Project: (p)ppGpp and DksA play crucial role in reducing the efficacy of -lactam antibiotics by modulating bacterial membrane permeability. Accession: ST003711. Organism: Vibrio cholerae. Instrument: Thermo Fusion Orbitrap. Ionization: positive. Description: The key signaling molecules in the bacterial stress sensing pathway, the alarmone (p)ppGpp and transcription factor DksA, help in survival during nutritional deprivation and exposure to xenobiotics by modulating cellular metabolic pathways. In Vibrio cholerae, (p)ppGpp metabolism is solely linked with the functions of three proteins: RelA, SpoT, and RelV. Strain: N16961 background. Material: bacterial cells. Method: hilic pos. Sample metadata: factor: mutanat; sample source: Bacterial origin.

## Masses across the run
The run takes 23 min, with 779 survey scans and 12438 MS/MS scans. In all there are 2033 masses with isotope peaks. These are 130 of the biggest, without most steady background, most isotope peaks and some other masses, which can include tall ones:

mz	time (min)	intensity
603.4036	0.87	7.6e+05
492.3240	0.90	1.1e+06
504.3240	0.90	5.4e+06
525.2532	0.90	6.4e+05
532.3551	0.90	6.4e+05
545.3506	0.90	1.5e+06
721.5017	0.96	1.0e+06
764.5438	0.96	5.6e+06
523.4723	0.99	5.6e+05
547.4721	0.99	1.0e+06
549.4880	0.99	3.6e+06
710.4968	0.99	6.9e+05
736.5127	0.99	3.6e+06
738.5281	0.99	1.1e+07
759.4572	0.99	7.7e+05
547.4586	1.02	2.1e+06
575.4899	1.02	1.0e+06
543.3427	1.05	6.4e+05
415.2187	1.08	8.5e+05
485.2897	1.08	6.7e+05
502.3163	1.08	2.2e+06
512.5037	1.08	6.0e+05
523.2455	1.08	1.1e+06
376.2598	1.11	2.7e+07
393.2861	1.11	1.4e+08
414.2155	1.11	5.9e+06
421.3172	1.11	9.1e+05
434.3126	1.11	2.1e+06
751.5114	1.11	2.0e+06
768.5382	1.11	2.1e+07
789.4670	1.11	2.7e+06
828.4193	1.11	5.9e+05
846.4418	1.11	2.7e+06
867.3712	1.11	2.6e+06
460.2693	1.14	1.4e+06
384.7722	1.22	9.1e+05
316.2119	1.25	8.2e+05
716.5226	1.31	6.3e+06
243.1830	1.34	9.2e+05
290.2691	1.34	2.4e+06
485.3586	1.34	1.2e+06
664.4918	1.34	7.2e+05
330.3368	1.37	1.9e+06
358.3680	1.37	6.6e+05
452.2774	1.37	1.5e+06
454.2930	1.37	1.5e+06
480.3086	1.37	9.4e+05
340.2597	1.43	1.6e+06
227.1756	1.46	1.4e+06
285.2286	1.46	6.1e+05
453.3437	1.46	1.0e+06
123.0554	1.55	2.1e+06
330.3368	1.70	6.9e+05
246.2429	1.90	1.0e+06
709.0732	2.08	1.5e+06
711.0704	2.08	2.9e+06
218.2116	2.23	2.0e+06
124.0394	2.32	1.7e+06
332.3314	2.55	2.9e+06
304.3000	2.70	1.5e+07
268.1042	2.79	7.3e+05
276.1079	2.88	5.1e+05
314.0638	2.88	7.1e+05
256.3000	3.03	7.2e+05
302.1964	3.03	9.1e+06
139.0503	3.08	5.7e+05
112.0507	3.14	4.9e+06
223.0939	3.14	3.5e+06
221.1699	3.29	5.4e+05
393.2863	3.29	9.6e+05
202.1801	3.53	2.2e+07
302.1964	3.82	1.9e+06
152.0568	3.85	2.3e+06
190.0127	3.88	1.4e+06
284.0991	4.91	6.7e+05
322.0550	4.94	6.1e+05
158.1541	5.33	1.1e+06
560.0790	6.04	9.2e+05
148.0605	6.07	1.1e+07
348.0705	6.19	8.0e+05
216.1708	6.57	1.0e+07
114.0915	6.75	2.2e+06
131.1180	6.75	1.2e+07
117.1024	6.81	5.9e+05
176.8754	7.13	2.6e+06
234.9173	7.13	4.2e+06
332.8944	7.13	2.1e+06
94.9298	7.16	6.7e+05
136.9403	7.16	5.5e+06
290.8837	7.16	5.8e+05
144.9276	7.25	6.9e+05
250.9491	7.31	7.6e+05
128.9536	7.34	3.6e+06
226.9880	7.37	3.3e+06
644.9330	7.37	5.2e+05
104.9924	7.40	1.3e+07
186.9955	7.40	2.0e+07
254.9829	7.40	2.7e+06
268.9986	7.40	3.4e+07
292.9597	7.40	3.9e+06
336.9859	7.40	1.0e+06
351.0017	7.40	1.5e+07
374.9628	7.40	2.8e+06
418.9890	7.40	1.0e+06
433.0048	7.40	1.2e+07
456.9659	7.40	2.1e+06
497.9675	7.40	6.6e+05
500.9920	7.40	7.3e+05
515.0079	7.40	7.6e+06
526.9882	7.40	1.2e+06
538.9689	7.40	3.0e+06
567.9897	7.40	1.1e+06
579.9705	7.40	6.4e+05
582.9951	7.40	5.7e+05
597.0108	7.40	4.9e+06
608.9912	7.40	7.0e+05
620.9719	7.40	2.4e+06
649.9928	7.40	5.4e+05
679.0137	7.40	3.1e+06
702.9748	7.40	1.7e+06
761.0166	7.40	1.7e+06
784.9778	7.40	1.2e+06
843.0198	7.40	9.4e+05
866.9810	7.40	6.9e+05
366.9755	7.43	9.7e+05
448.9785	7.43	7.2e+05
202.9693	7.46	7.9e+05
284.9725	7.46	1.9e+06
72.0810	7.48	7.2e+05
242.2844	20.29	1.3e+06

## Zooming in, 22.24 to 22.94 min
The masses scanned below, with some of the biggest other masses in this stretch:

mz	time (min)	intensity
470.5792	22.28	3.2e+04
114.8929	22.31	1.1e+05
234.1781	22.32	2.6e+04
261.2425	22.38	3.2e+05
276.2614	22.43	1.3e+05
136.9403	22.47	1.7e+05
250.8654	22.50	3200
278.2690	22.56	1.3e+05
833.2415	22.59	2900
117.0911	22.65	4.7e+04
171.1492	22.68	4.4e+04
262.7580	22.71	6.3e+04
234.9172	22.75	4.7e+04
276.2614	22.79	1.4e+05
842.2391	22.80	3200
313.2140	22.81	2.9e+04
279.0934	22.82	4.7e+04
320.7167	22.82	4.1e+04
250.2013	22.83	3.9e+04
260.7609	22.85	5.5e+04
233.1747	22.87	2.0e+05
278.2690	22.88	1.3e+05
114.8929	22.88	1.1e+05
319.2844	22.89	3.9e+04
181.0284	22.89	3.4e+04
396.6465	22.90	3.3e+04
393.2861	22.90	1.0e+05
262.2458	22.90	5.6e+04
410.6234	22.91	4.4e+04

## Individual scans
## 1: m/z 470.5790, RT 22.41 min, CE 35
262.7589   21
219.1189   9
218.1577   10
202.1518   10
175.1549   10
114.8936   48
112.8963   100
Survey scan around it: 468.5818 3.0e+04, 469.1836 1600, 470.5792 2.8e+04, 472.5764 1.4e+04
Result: Likely inorganic or metal-containing ion. Estimated probability 0.80.

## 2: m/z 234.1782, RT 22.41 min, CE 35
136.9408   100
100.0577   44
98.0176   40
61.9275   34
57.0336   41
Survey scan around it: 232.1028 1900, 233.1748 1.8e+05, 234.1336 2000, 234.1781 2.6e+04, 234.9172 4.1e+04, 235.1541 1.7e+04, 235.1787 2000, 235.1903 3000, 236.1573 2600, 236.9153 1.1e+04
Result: The ion is C12H25O4+. The selected precursor is its M+1 isotope peak. The spectrum may be mixed.

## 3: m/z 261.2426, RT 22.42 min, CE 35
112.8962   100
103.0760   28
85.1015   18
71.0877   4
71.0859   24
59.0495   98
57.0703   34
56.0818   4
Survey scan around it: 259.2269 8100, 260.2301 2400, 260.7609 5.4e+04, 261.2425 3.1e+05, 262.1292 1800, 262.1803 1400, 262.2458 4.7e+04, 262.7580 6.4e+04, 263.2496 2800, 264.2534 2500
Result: C15H33O3+; most likely C15H32O3 as [M+H]+. No structure assigned. Estimated probability 0.96. Class: Organooxygen compounds.
Candidates for C15H32O3 [M+H]+, with the chance of each:
  1-[2-(2-methoxyethoxy)ethoxy]decane, CCCCCCCCCCOCCOCCOC (0.45)
  not listed (0.55)
Peak assignments:
  m/z 57.0703 C4H9+
  m/z 59.0495 C3H7O+
  m/z 71.0859 C5H11+ (loss of C10H22O3)
  m/z 85.1015 C6H13+ (loss of C9H20O3)
  m/z 103.0760 C5H11O2+ (loss of C10H22O)

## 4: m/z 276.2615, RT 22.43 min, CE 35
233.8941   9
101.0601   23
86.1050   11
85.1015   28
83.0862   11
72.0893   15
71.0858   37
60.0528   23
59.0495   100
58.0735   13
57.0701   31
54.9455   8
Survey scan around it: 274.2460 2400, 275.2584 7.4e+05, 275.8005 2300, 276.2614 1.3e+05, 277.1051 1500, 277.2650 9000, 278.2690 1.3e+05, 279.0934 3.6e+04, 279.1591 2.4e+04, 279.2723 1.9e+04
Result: C16H35O3+; most likely C16H34O3 as [M+H]+. No structure assigned. The selected precursor is its M+1 isotope peak. Estimated probability 0.91.

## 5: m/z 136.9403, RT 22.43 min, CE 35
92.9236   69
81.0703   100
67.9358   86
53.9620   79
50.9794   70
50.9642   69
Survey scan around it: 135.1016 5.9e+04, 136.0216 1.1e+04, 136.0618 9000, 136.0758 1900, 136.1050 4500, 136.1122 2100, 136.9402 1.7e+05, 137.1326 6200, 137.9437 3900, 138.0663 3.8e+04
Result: Likely inorganic or metal-containing ion. Estimated probability 0.80.

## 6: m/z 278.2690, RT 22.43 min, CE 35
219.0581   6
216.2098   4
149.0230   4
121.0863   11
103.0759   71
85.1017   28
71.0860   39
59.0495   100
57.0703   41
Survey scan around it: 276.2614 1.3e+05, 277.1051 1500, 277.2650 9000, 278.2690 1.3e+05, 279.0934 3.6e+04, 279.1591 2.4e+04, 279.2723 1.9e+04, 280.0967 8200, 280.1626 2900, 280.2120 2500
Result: Tentatively 1-[2-(2-methoxyethoxy)ethoxy]decane, CCCCCCCCCCOCCOCCOC or a related isomer (C15H32O3, [M+NH4]+). Estimated probability 0.52. Class: Organooxygen compounds.
Peak assignments:
  m/z 57.0703 C4H9+
  m/z 59.0495 C3H7O+
  m/z 71.0860 C5H11+
  m/z 85.1017 C6H13+
  m/z 103.0759 C5H11O2+
  m/z 121.0863 C5H13O3+ (loss of C10H23N)

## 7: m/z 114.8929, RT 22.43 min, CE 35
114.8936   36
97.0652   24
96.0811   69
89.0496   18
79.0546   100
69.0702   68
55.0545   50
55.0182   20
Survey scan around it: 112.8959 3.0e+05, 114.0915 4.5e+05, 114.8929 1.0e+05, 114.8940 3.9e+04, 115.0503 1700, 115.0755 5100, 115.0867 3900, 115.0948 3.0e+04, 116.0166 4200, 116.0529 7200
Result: Formula: undetermined. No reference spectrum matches.

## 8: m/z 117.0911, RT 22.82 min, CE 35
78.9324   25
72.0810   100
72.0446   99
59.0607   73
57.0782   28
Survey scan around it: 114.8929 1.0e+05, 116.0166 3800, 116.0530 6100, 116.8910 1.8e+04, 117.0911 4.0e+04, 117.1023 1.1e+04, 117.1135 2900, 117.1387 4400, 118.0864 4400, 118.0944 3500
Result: The ion is C6H13O2+. Possibly formed in the source. Some main peaks are unassigned, so the spectrum may be mixed.

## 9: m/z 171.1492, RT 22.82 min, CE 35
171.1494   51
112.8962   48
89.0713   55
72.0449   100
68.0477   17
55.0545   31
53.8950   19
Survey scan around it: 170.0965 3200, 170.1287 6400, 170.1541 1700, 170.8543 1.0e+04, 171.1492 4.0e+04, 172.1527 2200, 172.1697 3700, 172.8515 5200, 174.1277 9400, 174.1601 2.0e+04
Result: [M+H]+ of C9H18N2O; best candidate, uncertain: 3-Cyclohexyl-1,1-dimethylurea, CN(C)C(=O)NC1CCCCC1. Estimated probability 0.58.
Candidates for C9H18N2O [M+H]+, with the chance of each:
  3-Cyclohexyl-1,1-dimethylurea, CN(C)C(=O)NC1CCCCC1 (0.58)
  N,N,4,4,6-pentamethyl-5,6-dihydro-1,3-oxazin-2-amine, CC1CC(C)(C)N=C(N(C)C)O1 (0.05)
  not listed (0.37)
Peak assignments:
  m/z 55.0545 C4H7+ (loss of C5H12N2O)
  m/z 72.0449 C3H6NO+ (loss of C6H13N)
  m/z 89.0713 C3H9N2O+ (loss of C6H10)
  m/z 171.1494 precursor

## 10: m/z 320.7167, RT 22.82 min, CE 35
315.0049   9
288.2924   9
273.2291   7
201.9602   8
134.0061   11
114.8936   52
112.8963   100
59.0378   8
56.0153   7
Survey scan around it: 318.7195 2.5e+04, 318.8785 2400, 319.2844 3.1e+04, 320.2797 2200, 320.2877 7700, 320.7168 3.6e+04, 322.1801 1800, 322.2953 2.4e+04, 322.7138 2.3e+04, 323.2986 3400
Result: Likely inorganic or metal-containing ion. A better scan would help confirm this. Estimated probability 0.78.

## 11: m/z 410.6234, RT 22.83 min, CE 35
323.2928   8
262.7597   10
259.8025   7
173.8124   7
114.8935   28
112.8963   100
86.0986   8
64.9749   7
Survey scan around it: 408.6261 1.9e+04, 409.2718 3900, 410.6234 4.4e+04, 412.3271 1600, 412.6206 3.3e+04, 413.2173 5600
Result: Likely inorganic or metal-containing ion. A better scan would help confirm this. Estimated probability 0.78.

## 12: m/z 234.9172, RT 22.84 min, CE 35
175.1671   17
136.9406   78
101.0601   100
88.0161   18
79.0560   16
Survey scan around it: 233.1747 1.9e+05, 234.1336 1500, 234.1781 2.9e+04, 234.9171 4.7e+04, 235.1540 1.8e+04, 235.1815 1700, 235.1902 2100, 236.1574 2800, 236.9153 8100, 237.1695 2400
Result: Mass differences fit H3PO4 to 136.9406. Formula: undetermined. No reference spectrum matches. The spectrum may be mixed.

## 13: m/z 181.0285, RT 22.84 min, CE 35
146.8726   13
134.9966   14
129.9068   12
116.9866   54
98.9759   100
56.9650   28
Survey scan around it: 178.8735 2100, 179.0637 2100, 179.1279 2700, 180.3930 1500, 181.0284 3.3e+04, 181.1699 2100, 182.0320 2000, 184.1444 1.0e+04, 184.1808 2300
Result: Likely inorganic or metal-containing ion. Estimated probability 0.80.

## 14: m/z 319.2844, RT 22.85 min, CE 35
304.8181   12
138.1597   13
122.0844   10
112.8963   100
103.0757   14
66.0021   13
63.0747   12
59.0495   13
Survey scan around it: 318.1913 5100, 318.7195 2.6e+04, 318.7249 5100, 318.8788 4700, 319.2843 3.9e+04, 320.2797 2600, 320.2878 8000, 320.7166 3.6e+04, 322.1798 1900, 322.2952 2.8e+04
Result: Formula: undetermined. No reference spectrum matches.

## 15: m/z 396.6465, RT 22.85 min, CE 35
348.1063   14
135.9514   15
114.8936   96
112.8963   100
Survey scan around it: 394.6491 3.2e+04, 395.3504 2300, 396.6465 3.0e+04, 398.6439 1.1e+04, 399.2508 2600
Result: Likely inorganic or metal-containing ion. Estimated probability 0.65.

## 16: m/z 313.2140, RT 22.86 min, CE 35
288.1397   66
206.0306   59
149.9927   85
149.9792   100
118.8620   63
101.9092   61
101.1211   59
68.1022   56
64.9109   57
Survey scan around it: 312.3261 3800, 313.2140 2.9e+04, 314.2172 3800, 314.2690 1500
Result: The ion is C16H34KO3+. This ion alone may not settle the call. Some main peaks are unassigned, so the spectrum may be mixed.

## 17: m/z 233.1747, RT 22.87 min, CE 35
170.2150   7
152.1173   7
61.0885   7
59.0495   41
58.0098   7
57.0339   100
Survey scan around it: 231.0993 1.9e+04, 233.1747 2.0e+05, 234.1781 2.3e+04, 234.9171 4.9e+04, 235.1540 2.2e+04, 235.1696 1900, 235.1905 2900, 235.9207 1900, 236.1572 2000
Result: Best ion formula, uncertain: C12H25O4+. Estimated probability 0.88.
Candidates, with the chance of each:
  3-[3-(3-prop-2-enoxypropoxy)propoxy]propan-1-ol, C=CCOCCCOCCCOCCCO as [M+H]+ (0.11)
  Tetrapropylene glycol, CC(O)COC(C)COC(C)COC(C)CO as [M+H-H2O]+ (0.05)
  not listed (0.84)
Peak assignments:
  m/z 57.0339 C3H5O+ (loss of C9H20O3)
  m/z 59.0495 C3H7O+ (loss of C9H18O3)

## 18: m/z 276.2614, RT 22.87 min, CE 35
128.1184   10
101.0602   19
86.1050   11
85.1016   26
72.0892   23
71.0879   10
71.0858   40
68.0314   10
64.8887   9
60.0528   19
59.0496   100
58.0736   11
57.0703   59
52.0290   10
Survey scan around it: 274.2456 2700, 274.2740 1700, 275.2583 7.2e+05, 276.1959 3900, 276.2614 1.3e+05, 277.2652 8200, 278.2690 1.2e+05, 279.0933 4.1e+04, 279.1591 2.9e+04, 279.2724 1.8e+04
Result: C16H35O3+; most likely C16H34O3 as [M+H]+. No structure assigned. The selected precursor is its M+1 isotope peak. Estimated probability 0.92.

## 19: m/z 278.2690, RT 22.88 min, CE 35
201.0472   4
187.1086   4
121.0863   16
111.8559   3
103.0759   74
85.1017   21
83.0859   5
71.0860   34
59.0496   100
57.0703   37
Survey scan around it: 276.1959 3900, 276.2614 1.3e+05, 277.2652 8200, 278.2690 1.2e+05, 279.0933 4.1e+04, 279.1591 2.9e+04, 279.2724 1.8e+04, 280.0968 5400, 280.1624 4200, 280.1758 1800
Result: Tentatively 1-[2-(2-methoxyethoxy)ethoxy]decane, CCCCCCCCCCOCCOCCOC or a related isomer (C15H32O3, [M+NH4]+). Estimated probability 0.52. Class: Organooxygen compounds.
Peak assignments:
  m/z 57.0703 C4H9+
  m/z 59.0496 C3H7O+
  m/z 71.0860 C5H11+
  m/z 83.0859 C6H11+
  m/z 85.1017 C6H13+
  m/z 103.0759 C5H11O2+
  m/z 121.0863 C5H13O3+ (loss of C10H23N)

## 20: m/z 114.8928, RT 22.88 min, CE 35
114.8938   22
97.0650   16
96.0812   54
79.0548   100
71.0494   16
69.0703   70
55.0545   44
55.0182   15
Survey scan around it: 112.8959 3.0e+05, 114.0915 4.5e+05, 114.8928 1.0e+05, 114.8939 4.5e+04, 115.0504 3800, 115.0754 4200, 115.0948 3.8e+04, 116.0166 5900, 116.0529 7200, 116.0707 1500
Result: Formula: undetermined. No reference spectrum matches.

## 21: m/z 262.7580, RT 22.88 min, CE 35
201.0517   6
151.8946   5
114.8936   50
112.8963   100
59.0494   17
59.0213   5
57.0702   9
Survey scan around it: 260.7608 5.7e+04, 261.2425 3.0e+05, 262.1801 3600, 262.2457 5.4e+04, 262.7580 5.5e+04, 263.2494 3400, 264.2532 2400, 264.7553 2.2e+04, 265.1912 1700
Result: Formula: undetermined. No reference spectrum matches. The spectrum may be mixed.

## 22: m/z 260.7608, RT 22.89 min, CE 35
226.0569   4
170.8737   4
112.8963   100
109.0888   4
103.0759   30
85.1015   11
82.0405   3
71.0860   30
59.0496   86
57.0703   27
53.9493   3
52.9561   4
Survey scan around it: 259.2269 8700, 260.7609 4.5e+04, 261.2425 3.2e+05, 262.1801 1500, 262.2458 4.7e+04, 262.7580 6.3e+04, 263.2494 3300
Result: Formula: undetermined. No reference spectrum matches. The spectrum may be mixed.

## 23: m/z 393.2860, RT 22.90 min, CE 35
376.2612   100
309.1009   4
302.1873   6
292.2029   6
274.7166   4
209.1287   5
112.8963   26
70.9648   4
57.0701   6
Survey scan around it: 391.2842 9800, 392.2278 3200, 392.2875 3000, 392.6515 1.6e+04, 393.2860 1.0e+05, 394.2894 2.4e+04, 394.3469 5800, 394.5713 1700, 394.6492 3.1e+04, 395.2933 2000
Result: Tentatively CC(C)(C)C(=O)Nc1cc(NC(=O)C(C)(C)C)cc(NC(=O)C(C)(C)C)c1 or a related isomer (C21H33N3O3, [M+NH4]+). Estimated probability 0.51. Class: Benzene and substituted derivatives.
Candidates for C21H33N3O3 [M+NH4]+, with the chance of each:
  CC(C)(C)C(=O)Nc1cc(NC(=O)C(C)(C)C)cc(NC(=O)C(C)(C)C)c1 (0.43)
  not listed (0.57)
Peak assignments:
  m/z 57.0701 C4H9+
  m/z 209.1287 C11H17N2O2+ (loss of C10H20N2O)
  m/z 292.2029 C16H26N3O2+ (loss of C5H11NO)
  m/z 376.2612 C21H34N3O3+ (loss of NH3)

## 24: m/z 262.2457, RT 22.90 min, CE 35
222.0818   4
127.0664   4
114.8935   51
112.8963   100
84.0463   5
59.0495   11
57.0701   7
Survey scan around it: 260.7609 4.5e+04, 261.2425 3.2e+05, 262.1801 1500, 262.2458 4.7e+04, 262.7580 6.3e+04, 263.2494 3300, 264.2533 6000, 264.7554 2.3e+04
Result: The ion is C15H33O3+. The selected precursor is its M+1 isotope peak. The spectrum may be mixed.

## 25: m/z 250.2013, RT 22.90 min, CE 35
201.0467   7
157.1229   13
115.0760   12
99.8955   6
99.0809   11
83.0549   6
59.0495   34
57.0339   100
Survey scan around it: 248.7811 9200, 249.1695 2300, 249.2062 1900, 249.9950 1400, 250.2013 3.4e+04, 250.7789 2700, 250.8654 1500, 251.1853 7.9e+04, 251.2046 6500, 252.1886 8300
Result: Best ion formula, uncertain: C12H28NO4+. Estimated probability 0.67.
Candidates for C12H24O4 [M+NH4]+, with the chance of each:
  C=CCOCC(C)OCC(C)OCC(C)O (0.31)
  2-[2-(2-prop-2-enoxypropoxy)propoxy]propan-1-ol, C=CCOC(C)COC(C)COC(C)CO (0.05)
  not listed (0.64)
Peak assignments:
  m/z 57.0339 C3H5O+
  m/z 59.0495 C3H7O+ (loss of C9H21NO3)
  m/z 99.0809 C6H11O+
  m/z 115.0760 C6H11O2+
  m/z 157.1229 C9H17O2+

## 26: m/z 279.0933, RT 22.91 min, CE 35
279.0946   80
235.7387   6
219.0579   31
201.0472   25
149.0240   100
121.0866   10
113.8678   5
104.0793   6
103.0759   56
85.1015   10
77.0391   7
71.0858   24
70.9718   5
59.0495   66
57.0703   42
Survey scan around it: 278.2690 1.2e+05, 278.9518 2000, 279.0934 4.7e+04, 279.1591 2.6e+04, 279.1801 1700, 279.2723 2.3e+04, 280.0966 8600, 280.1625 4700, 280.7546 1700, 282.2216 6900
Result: Best ion formula, uncertain: C18H16OP+. The spectrum may be mixed.

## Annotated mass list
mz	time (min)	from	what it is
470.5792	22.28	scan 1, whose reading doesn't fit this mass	unknown
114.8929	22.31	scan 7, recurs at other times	unknown (perhaps background, or a peak's tail)
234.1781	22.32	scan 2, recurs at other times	perhaps an isotope peak of C12H25O4+ (perhaps background, or a peak's tail)
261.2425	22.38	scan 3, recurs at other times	probably C15H32O3 [M+H]+ (perhaps background, or a peak's tail)
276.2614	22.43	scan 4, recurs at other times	perhaps an isotope peak of C16H35O3+ (perhaps background, or a peak's tail)
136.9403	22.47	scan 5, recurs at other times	probably an inorganic or metal-containing ion (perhaps background, or a peak's tail)
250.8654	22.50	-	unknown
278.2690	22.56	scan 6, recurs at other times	tentatively 1-[2-(2-methoxyethoxy)ethoxy]decane or an isomer, C15H32O3 [M+NH4]+, usually a lab contaminant (perhaps background, or a peak's tail)
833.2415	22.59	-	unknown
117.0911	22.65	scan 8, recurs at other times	probably C6H13O2+ (the spectrum may be mixed) (perhaps background, or a peak's tail)
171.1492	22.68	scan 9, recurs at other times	tentatively 3-Cyclohexyl-1,1-dimethylurea, C9H18N2O [M+H]+ (perhaps background, or a peak's tail)
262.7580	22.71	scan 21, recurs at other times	unknown (perhaps background, or a peak's tail)
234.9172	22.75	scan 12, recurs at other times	unknown (perhaps background, or a peak's tail)
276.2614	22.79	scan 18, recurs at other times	perhaps an isotope peak of C16H35O3+ (perhaps background, or a peak's tail)
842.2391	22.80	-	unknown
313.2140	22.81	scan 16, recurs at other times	probably C16H34KO3+ (the spectrum may be mixed) (perhaps background, or a peak's tail)
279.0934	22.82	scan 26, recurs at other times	tentatively C18H16OP+ (the spectrum may be mixed) (perhaps background, or a peak's tail)
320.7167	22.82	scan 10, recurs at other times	probably an inorganic or metal-containing ion (perhaps background, or a peak's tail)
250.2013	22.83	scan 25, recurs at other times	tentatively C12H28NO4+ (perhaps background, or a peak's tail)
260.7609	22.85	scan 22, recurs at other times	unknown (perhaps background, or a peak's tail)
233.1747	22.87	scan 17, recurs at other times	tentatively C12H25O4+ (perhaps background, or a peak's tail)
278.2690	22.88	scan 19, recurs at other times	tentatively 1-[2-(2-methoxyethoxy)ethoxy]decane or an isomer, C15H32O3 [M+NH4]+, usually a lab contaminant (perhaps background, or a peak's tail)
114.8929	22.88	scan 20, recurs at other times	unknown (perhaps background, or a peak's tail)
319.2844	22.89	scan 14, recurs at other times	unknown (perhaps background, or a peak's tail)
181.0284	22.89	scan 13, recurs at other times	probably an inorganic or metal-containing ion (perhaps background, or a peak's tail)
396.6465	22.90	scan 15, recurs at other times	probably an inorganic or metal-containing ion (perhaps background, or a peak's tail)
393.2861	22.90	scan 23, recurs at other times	tentatively CC(C)(C)C(=O)Nc1cc(NC(=O)C(C)(C)C)cc(NC(=O)C(C)(C)C)c1 or an isomer, C21H33N3O3 [M+NH4]+, usually a lab contaminant (perhaps background, or a peak's tail)
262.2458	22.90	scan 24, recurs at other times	perhaps an isotope peak of C15H33O3+ (perhaps background, or a peak's tail)
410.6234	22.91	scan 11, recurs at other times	probably an inorganic or metal-containing ion (perhaps background, or a peak's tail)